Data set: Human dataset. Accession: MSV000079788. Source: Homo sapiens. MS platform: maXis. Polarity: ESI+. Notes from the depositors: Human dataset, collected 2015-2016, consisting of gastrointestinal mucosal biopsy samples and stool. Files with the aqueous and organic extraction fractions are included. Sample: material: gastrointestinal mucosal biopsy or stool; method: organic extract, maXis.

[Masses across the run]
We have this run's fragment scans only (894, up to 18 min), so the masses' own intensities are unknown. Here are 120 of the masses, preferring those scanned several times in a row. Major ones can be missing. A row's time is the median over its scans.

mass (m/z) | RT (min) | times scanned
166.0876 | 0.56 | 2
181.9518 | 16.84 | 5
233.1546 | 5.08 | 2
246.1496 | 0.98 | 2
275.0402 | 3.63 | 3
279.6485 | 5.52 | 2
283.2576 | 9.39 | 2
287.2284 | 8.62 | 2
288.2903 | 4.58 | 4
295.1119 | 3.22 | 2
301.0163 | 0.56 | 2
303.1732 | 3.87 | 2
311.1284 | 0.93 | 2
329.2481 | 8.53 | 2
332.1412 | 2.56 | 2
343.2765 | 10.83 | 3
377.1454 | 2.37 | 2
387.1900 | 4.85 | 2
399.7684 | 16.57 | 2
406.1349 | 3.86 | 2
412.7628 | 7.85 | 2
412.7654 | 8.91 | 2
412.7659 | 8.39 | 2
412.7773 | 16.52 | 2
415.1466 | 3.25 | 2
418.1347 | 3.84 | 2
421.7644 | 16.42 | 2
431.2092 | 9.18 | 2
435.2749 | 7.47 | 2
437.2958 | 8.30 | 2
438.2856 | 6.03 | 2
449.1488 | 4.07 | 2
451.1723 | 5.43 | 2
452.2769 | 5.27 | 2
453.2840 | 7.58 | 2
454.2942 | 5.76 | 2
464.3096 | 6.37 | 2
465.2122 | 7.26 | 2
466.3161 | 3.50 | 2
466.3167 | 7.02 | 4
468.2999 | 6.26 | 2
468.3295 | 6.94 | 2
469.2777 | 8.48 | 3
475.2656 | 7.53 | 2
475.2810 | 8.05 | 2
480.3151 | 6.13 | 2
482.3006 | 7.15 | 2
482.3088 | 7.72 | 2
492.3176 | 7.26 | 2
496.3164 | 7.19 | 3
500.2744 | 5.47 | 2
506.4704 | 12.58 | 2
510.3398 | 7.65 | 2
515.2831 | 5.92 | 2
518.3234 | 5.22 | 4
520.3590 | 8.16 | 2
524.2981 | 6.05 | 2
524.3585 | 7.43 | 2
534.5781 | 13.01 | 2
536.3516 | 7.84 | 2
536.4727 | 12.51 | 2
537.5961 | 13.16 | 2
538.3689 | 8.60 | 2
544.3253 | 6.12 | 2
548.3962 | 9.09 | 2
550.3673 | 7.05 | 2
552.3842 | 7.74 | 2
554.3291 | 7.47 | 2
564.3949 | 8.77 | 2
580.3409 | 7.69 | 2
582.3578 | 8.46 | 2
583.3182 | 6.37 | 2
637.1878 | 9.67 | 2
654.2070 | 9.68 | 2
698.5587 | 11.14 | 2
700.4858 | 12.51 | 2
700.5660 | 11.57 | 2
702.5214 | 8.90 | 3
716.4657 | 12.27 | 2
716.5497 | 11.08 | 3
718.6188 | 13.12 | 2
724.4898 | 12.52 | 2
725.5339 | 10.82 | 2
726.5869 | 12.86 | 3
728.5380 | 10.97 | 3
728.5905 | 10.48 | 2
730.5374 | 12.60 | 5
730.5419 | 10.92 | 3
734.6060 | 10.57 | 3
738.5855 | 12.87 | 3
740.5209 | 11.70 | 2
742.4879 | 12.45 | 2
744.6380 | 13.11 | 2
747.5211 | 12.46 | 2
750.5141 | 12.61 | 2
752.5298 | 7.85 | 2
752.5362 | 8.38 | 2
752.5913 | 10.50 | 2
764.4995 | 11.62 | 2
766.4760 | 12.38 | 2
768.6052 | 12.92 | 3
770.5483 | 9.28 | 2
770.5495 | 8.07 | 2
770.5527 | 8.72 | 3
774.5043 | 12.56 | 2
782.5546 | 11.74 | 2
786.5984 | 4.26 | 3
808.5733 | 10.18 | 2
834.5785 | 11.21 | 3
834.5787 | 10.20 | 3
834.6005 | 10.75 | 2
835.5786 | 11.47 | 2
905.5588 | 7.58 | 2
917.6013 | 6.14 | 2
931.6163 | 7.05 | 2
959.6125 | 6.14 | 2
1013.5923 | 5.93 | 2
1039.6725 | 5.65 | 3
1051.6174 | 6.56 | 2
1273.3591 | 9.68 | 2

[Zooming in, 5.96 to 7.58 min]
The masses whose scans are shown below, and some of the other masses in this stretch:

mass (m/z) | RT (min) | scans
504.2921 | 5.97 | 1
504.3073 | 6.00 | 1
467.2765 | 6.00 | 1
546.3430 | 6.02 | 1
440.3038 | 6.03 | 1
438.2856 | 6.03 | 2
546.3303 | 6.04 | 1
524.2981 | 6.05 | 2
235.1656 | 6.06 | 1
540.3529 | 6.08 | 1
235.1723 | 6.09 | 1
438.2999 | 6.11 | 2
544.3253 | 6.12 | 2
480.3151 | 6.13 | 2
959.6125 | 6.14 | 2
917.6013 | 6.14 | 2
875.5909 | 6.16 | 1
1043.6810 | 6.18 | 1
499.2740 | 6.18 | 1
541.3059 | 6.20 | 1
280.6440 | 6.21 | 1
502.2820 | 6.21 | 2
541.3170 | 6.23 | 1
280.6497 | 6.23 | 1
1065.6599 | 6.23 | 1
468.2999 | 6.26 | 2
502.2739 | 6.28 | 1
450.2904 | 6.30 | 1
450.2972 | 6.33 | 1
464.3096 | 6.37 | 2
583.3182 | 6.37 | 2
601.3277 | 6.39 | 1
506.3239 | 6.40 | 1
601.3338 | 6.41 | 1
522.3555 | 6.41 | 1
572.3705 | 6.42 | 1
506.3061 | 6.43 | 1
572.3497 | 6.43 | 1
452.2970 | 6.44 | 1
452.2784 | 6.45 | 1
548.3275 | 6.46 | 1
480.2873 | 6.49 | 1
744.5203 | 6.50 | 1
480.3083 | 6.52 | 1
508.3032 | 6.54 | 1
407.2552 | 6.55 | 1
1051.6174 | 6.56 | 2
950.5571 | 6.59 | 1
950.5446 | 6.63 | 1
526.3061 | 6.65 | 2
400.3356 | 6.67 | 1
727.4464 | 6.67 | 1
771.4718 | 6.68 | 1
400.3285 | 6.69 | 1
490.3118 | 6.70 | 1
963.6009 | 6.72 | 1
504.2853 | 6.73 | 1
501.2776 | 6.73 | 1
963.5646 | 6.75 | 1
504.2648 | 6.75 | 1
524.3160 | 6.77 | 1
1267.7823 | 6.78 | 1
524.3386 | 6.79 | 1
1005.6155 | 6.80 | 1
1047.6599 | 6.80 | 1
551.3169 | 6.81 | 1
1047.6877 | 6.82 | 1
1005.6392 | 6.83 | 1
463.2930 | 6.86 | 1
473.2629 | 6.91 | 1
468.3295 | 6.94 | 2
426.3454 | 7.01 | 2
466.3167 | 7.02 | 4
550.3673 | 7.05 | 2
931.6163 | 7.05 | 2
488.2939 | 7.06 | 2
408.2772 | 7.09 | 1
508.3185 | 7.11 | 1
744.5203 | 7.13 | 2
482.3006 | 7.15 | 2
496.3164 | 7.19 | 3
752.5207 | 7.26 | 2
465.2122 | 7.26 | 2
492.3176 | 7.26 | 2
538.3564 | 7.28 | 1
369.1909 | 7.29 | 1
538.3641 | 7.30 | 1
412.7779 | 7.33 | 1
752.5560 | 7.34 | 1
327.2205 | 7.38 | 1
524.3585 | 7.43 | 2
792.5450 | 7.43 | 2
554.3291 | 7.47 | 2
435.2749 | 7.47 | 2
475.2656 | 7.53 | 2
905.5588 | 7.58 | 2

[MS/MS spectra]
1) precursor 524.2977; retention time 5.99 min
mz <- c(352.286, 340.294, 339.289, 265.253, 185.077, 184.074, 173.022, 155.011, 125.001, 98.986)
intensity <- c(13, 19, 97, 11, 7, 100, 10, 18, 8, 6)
Tentatively the lipid LPS 18:1 (C24H46NO9P, [M+H]+). Estimated probability 0.64.
Peak assignments:
98.986 H4O4P+
125.001 C2H6O4P+
155.011 C3H8O5P+
173.022 C3H10O6P+
184.074 C5H15NO4P+
265.253 C18H33O+
339.289 C21H39O3+ (C3H8NO6P lost)
352.286 C21H38NO3+ (C3H9O6P lost)

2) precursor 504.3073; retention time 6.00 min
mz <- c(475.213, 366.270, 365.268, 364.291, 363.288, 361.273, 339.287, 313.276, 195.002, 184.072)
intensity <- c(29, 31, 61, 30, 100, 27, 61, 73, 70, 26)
Ion formula probably C25H47NO7P+. A better scan would help confirm this. Estimated probability 0.78.
Peak assignments:
184.072 C5H15NO4P+
313.276 C19H37O3+ (C6H10NO4P lost)
361.273 C23H37O3+
363.288 C23H39O3+ (C2H8NO4P lost)
365.268 C22H37O4+ (C3H10NO3P lost)

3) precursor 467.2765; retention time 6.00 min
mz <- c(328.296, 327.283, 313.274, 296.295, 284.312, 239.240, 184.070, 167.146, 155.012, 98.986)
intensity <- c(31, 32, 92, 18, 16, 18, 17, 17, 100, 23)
Ion formula probably C22H44O8P+. A better scan would help confirm this.

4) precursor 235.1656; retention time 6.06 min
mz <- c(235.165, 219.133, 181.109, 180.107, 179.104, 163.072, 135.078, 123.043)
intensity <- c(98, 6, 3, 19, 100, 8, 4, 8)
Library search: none. Ranked ion formulas (unconfirmed): C10H23N2O4+, score 0.10. Neutral losses: C4H8 to 179.104.

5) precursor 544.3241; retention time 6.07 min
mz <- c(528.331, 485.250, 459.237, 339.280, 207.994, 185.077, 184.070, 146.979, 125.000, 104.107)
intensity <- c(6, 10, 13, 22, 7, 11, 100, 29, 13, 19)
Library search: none. Formula: undetermined. Neutral losses: C3H9N to 485.250. Small ions: 104.107 C5H14NO+.

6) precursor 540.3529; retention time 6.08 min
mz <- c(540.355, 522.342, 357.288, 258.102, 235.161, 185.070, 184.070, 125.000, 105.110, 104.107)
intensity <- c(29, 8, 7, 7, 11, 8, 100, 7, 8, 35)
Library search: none. Ranked ion formulas (unconfirmed): C26H55NO6PS+, score 0.08. Small ions: 104.107 C5H14NO+.

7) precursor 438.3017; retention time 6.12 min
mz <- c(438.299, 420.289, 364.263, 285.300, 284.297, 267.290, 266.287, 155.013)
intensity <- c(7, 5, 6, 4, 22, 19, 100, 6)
LPE O-16:1, C21H44NO6P, [M+H]+ (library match).
Peak assignments:
266.287 C18H36N+ (C3H9O6P lost)
284.297 C18H38NO+ (C3H7O5P lost)
364.263 C18H39NO4P+ (C3H6O2 lost)
420.289 C21H43NO5P+ (H2O lost)
438.299 C21H45NO6P+ (precursor)

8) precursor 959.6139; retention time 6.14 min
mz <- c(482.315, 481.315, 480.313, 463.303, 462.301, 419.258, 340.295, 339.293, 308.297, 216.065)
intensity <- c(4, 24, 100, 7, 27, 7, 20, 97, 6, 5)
Composition C46H93N2O14P2+; not identified further. Estimated probability 0.97.
Peak assignments:
308.297 C20H38NO+

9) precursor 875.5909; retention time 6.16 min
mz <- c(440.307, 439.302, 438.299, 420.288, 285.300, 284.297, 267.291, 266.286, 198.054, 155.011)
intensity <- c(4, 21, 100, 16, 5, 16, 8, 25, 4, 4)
Appears at about the same time as scan 7, and the two masses fit one molecule, C21H44NO6P, as [M+H]+ there and [2M+H]+ here. That would make the ion C42H89N2O12P2+.
Peak assignments:
266.286 C18H36N+
284.297 C18H38NO+

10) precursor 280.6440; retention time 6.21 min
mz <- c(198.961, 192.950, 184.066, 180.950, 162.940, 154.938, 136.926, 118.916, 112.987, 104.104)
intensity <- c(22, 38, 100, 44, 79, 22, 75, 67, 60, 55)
Reads as inorganic or metal-containing ion. Estimated probability 0.80.

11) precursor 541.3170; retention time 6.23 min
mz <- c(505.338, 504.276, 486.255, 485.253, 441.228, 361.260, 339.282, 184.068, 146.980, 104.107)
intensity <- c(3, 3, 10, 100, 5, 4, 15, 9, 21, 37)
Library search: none. Formula: undetermined. Neutral losses: C4H8 to 485.253. Small ions: 104.107 C5H14NO+.

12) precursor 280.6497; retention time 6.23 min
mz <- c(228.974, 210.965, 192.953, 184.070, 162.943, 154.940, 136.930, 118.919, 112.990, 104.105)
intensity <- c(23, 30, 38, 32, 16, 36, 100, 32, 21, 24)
Reads as inorganic or metal-containing ion. A better scan would help confirm this. Estimated probability 0.78.

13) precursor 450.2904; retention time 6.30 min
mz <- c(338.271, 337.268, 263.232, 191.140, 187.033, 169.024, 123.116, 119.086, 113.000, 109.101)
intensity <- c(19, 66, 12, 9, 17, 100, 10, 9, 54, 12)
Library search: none. Formula: undetermined. Small ions: 169.024 C6H5N2O4+, 119.086 C9H11+.

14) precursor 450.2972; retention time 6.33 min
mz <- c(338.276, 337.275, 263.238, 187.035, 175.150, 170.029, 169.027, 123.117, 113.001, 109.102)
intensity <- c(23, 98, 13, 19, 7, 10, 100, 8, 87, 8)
Ion formula probably C22H45NO6P+. Another ion of the same compound would help confirm this. Estimated probability 0.58.
Peak assignments:
109.102 C8H13+
113.001 CH6O4P+
123.117 C9H15+
169.027 C4H10O5P+
175.150 C13H19+
263.238 C18H31O+
337.275 C21H37O3+

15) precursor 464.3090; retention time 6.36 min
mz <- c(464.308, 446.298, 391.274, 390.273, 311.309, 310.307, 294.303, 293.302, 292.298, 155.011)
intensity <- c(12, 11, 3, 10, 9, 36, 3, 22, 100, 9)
Ion formula probably C23H47NO6P+. A better scan would help confirm this.

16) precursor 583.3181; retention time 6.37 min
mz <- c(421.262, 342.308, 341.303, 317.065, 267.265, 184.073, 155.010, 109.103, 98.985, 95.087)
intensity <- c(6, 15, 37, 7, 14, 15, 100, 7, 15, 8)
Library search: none. Formula: undetermined. Small ions: 109.103 C8H13+, 95.087 C7H11+.

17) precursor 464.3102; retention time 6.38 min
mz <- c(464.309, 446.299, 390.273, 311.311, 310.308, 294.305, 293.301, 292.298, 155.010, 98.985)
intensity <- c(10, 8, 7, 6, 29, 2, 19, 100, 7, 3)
[M+H]+ of LPE O-18:2, C23H46NO6P; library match, given at the level the spectrum supports.
Peak assignments:
155.010 C3H8O5P+
292.298 C20H38N+ (C3H9O6P lost)

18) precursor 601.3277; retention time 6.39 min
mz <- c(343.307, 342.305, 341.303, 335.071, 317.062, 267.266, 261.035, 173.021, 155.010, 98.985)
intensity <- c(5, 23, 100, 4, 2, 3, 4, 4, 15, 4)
Composition C27H54O12P+; not identified further.

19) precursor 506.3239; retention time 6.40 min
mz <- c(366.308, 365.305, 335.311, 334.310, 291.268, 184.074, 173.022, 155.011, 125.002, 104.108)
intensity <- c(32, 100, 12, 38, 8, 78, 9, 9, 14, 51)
Composition C25H49NO7P+; not identified further. Estimated probability 0.99.
Peak assignments:
104.108 C5H14NO+
125.002 C2H6O4P+
155.011 C3H8O5P+
184.074 C5H15NO4P+
291.268 C20H35O+
334.310 C22H40NO+ (C3H9O6P lost)
365.305 C23H41O3+ (C2H8NO4P lost)

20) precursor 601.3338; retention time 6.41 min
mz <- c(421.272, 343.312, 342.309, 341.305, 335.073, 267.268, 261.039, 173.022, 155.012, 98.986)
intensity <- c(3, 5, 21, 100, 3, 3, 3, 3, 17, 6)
Tentatively the lipid LPI 18:0 (C27H53O12P, [M+H]+). Estimated probability 0.65.
Peak assignments:
98.986 H4O4P+
155.012 C3H8O5P+
341.305 C21H41O3+

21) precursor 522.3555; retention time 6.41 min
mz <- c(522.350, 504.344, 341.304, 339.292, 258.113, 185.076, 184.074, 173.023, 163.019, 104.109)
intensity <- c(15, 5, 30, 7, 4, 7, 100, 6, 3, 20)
[M+H]+ of C26H52NO7P. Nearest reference: LPC 18:1; the fit is partial.
Peak assignments:
184.074 C5H15NO4P+
339.292 C21H39O3+ (C5H14NO4P lost)
504.344 C26H51NO6P+ (H2O lost)

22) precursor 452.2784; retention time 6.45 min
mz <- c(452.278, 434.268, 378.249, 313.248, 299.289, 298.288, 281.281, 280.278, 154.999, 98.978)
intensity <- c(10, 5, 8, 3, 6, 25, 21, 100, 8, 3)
Ion formula probably C21H43NO7P+. A better scan would help confirm this. Estimated probability 0.74.
Peak assignments:
434.268 C21H41NO6P+ (H2O lost)
452.278 C21H43NO7P+ (precursor)

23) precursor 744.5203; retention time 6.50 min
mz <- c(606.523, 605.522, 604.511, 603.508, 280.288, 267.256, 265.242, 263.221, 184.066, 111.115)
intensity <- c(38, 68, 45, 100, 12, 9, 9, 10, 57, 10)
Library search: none. Formula: undetermined. Neutral losses: C2H8NO4P to 603.508.

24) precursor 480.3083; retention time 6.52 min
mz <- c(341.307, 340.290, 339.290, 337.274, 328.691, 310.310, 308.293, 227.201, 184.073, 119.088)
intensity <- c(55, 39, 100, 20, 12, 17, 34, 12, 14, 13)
Ion formula probably C23H47NO7P+. Estimated probability 0.76. Class: Glycerophospholipids.
Peak assignments:
184.073 C5H15NO4P+
227.201 C14H27O2+
308.293 C20H38NO+ (C3H9O6P lost)
310.310 C20H40NO+ (C3H7O6P lost)
337.274 C21H37O3+
339.290 C21H39O3+ (C2H8NO4P lost)
341.307 C21H41O3+ (C2H6NO4P lost)

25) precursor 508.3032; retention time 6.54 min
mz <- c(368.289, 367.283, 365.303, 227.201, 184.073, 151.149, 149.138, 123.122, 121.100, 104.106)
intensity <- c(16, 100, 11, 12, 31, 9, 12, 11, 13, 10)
Ion formula probably C24H47NO8P+. Estimated probability 0.79.
Peak assignments:
104.106 C5H14NO+
121.100 C9H13+
151.149 C11H19+
184.073 C5H15NO4P+
227.201 C14H27O2+
365.303 C23H41O3+ (CH6NO5P lost)
367.283 C22H39O4+ (C2H8NO4P lost)

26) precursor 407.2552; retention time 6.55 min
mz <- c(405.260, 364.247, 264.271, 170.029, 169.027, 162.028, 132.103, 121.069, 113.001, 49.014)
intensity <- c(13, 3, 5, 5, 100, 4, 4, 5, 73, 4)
Likely formula C20H39O6P ([M+H]+, ion C20H40O6P+). A better scan would help confirm this. Estimated probability 0.73.
Peak assignments:
113.001 CH6O4P+
169.027 C4H10O5P+
Chance of each structure:
CCCCCCCCCCCCCCCC(=O)OCC1COP(=O)(OC)O1 as [M+H]+ (in silico), p=0.11
CCCCCCCCCCCCCCCC(=O)OCC(O)COP(=O)(O)OC as [M+H-H2O]+, p=0.06
none of these, p=0.83

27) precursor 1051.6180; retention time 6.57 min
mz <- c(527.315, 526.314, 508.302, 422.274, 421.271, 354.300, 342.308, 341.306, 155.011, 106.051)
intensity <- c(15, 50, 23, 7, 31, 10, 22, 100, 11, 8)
Composition C48H97N2O18P2+; not identified further. Estimated probability 0.95. Class: Glycerophospholipids.
Peak assignments:
106.051 C3H8NO3+
155.011 C3H8O5P+
341.306 C21H41O3+
354.300 C21H40NO3+

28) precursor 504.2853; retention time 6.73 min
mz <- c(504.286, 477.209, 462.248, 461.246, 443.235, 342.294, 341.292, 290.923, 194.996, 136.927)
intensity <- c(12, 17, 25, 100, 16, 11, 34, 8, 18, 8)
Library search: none. Ranked ion formulas (unconfirmed): C21H48NO8P2+, score 0.13.

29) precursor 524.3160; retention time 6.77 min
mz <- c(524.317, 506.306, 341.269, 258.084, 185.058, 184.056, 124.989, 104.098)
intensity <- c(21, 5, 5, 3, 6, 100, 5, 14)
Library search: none. Ranked ion formulas (unconfirmed): C27H46N3O5S+, score 0.19.

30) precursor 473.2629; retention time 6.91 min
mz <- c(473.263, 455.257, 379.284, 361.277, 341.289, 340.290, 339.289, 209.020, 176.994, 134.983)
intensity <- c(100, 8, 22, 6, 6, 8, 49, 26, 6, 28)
Likely formula C22H43O7P ([M+Na]+, ion C22H43NaO7P+). Estimated probability 0.91.
Peak assignments:
134.983 CH5NaO4P+
209.020 C4H11NaO6P+
379.284 C21H40NaO4+ (CH3O3P lost)
455.257 C22H41NaO6P+ (H2O lost)
473.263 C22H43NaO7P+ (precursor)

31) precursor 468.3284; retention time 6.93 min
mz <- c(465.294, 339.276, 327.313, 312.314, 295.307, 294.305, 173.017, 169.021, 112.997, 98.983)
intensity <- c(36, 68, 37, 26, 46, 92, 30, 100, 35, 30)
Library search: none. Formula: undetermined. Neutral losses: C2H8NO4P to 327.313.

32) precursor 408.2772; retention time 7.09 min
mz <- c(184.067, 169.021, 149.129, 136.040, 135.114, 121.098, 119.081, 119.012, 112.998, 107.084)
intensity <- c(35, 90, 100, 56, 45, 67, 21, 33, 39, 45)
Ion formula probably C23H38NO5+. Some main peaks are unassigned, so the spectrum may be mixed.

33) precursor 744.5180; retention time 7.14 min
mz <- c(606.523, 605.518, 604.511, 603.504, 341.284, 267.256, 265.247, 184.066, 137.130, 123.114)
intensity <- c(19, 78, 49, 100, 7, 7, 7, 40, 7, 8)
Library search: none. Formula: undetermined. Neutral losses: C2H8NO4P to 603.504.

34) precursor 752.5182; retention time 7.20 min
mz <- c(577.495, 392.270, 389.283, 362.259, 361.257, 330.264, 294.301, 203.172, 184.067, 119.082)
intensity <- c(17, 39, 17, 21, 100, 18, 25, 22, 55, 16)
Ion formula probably C42H75NO8P+. A better scan would help confirm this.

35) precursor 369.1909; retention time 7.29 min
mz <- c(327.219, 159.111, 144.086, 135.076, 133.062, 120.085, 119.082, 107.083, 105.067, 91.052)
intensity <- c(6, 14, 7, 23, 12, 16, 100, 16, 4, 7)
Ion formula probably C19H29O7+. May be an in-source fragment. Some main peaks are unassigned, so the spectrum may be mixed.

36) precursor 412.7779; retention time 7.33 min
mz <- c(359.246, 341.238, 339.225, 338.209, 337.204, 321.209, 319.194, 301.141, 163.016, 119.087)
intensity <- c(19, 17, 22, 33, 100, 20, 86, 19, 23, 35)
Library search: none. Formula: undetermined. Small ions: 119.087 C9H11+.

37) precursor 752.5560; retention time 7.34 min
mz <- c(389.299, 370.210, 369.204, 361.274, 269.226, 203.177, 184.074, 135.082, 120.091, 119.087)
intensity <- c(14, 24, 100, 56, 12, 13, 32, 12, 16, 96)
Ion formula probably C43H79NO7P+. Estimated probability 0.77. Class: Glycerophospholipids.
Peak assignments:
119.087 C9H11+
135.082 C9H11O+
184.074 C5H15NO4P+
269.226 C20H29+
361.274 C23H37O3+

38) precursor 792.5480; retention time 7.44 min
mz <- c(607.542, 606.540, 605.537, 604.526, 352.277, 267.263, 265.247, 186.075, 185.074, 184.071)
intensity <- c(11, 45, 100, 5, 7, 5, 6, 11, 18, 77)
Ion formula probably C43H80NNaO8P+. Another ion of the same compound would help confirm this.

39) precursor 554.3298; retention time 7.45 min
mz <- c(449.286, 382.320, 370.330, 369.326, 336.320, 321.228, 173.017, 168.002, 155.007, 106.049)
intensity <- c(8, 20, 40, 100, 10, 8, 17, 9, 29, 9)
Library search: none. Formula: undetermined. Small ions: 106.049 C3H8NO3+.

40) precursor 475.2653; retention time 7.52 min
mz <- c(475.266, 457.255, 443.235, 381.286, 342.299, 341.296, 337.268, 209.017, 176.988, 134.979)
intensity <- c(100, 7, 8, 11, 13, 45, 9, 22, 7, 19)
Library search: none. Formula: undetermined. Neutral losses: H2O to 457.255.

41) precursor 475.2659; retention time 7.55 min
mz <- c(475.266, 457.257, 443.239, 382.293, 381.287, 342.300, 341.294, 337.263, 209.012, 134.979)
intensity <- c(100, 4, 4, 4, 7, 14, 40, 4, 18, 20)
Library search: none. Formula: undetermined. Neutral losses: H2O to 457.257, CH4O to 443.239.

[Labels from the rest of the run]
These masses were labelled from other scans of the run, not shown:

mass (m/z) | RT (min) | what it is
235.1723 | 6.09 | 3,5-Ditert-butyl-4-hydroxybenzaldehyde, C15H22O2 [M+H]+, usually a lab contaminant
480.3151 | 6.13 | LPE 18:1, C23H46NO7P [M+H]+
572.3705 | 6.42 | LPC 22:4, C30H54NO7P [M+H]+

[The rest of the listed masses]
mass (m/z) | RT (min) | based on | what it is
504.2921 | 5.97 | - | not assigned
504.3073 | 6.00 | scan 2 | tentatively C25H47NO7P+
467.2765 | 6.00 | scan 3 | tentatively C22H44O8P+
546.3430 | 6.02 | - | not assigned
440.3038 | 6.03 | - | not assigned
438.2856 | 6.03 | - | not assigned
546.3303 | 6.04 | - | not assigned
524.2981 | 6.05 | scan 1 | tentatively LPS 18:1, C24H46NO9P [M+H]+
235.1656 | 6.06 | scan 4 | not assigned
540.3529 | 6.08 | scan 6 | not assigned
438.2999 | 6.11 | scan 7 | putatively LPE O-16:1, C21H44NO6P [M+H]+
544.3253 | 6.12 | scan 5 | not assigned
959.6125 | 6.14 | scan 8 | C46H93N2O14P2+
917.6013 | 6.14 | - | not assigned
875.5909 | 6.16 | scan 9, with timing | probably [2M+H]+ of the molecule that gives 438.2999 (putatively LPE O-16:1)
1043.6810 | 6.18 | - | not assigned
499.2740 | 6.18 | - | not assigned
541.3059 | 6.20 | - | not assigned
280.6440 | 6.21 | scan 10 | probably an inorganic or metal-containing ion
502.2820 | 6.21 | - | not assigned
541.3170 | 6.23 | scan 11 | not assigned
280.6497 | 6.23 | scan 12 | probably an inorganic or metal-containing ion
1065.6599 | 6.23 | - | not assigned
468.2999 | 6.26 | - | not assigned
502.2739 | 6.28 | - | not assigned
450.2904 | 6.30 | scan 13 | not assigned
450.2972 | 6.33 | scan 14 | tentatively C22H45NO6P+
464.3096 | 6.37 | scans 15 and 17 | putatively LPE O-18:2, C23H46NO6P [M+H]+
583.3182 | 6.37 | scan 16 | not assigned
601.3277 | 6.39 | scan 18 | probably C27H54O12P+
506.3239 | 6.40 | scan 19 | C25H49NO7P+
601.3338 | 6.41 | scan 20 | tentatively LPI 18:0, C27H53O12P [M+H]+
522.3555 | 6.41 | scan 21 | tentatively LPC 18:1 or an isomer, C26H52NO7P [M+H]+
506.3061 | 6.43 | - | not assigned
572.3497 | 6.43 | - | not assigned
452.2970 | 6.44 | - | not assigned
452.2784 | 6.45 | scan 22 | tentatively C21H43NO7P+
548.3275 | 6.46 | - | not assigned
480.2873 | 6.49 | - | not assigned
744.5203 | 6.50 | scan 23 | not assigned
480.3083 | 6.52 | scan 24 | tentatively C23H47NO7P+
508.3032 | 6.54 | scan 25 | tentatively C24H47NO8P+
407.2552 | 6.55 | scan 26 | probably C20H39O6P [M+H]+
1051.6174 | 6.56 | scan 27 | C48H97N2O18P2+
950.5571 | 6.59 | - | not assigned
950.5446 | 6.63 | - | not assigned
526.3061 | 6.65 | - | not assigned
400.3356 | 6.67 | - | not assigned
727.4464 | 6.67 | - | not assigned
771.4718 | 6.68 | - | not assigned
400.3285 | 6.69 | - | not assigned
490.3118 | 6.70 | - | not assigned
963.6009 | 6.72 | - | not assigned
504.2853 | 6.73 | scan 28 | not assigned
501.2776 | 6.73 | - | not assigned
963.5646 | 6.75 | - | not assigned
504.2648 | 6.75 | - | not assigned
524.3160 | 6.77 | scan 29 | not assigned
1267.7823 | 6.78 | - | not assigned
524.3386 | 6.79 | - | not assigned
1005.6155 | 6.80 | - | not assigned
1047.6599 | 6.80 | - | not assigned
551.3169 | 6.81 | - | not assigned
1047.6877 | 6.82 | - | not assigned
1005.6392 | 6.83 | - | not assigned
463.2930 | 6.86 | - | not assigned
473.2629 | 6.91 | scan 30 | probably C22H43O7P [M+Na]+
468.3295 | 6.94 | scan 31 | not assigned
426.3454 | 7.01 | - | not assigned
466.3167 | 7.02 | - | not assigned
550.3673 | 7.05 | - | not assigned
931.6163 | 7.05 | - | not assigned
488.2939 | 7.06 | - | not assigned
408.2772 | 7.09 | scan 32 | tentatively C23H38NO5+ (the spectrum may be mixed)
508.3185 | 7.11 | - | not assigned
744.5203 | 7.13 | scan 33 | not assigned
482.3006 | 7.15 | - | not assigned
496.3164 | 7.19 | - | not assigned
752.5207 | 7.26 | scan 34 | tentatively C42H75NO8P+
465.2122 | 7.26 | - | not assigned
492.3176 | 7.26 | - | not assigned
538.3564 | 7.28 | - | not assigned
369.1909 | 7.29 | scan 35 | tentatively C19H29O7+ (the spectrum may be mixed)
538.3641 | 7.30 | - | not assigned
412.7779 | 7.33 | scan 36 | not assigned
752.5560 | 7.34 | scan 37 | tentatively C43H79NO7P+
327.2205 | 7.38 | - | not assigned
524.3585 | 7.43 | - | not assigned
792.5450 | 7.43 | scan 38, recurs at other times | tentatively C43H80NNaO8P+ (perhaps background, or a peak's tail)
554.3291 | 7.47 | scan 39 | not assigned
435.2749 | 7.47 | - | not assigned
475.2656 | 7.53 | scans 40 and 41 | not assigned
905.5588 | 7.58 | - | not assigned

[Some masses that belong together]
- At 6.11 min, 2 masses probably come from one molecule, putatively LPE O-16:1 (C21H44NO6P): 438.2999 [M+H]+ and 875.5909 [2M+H]+.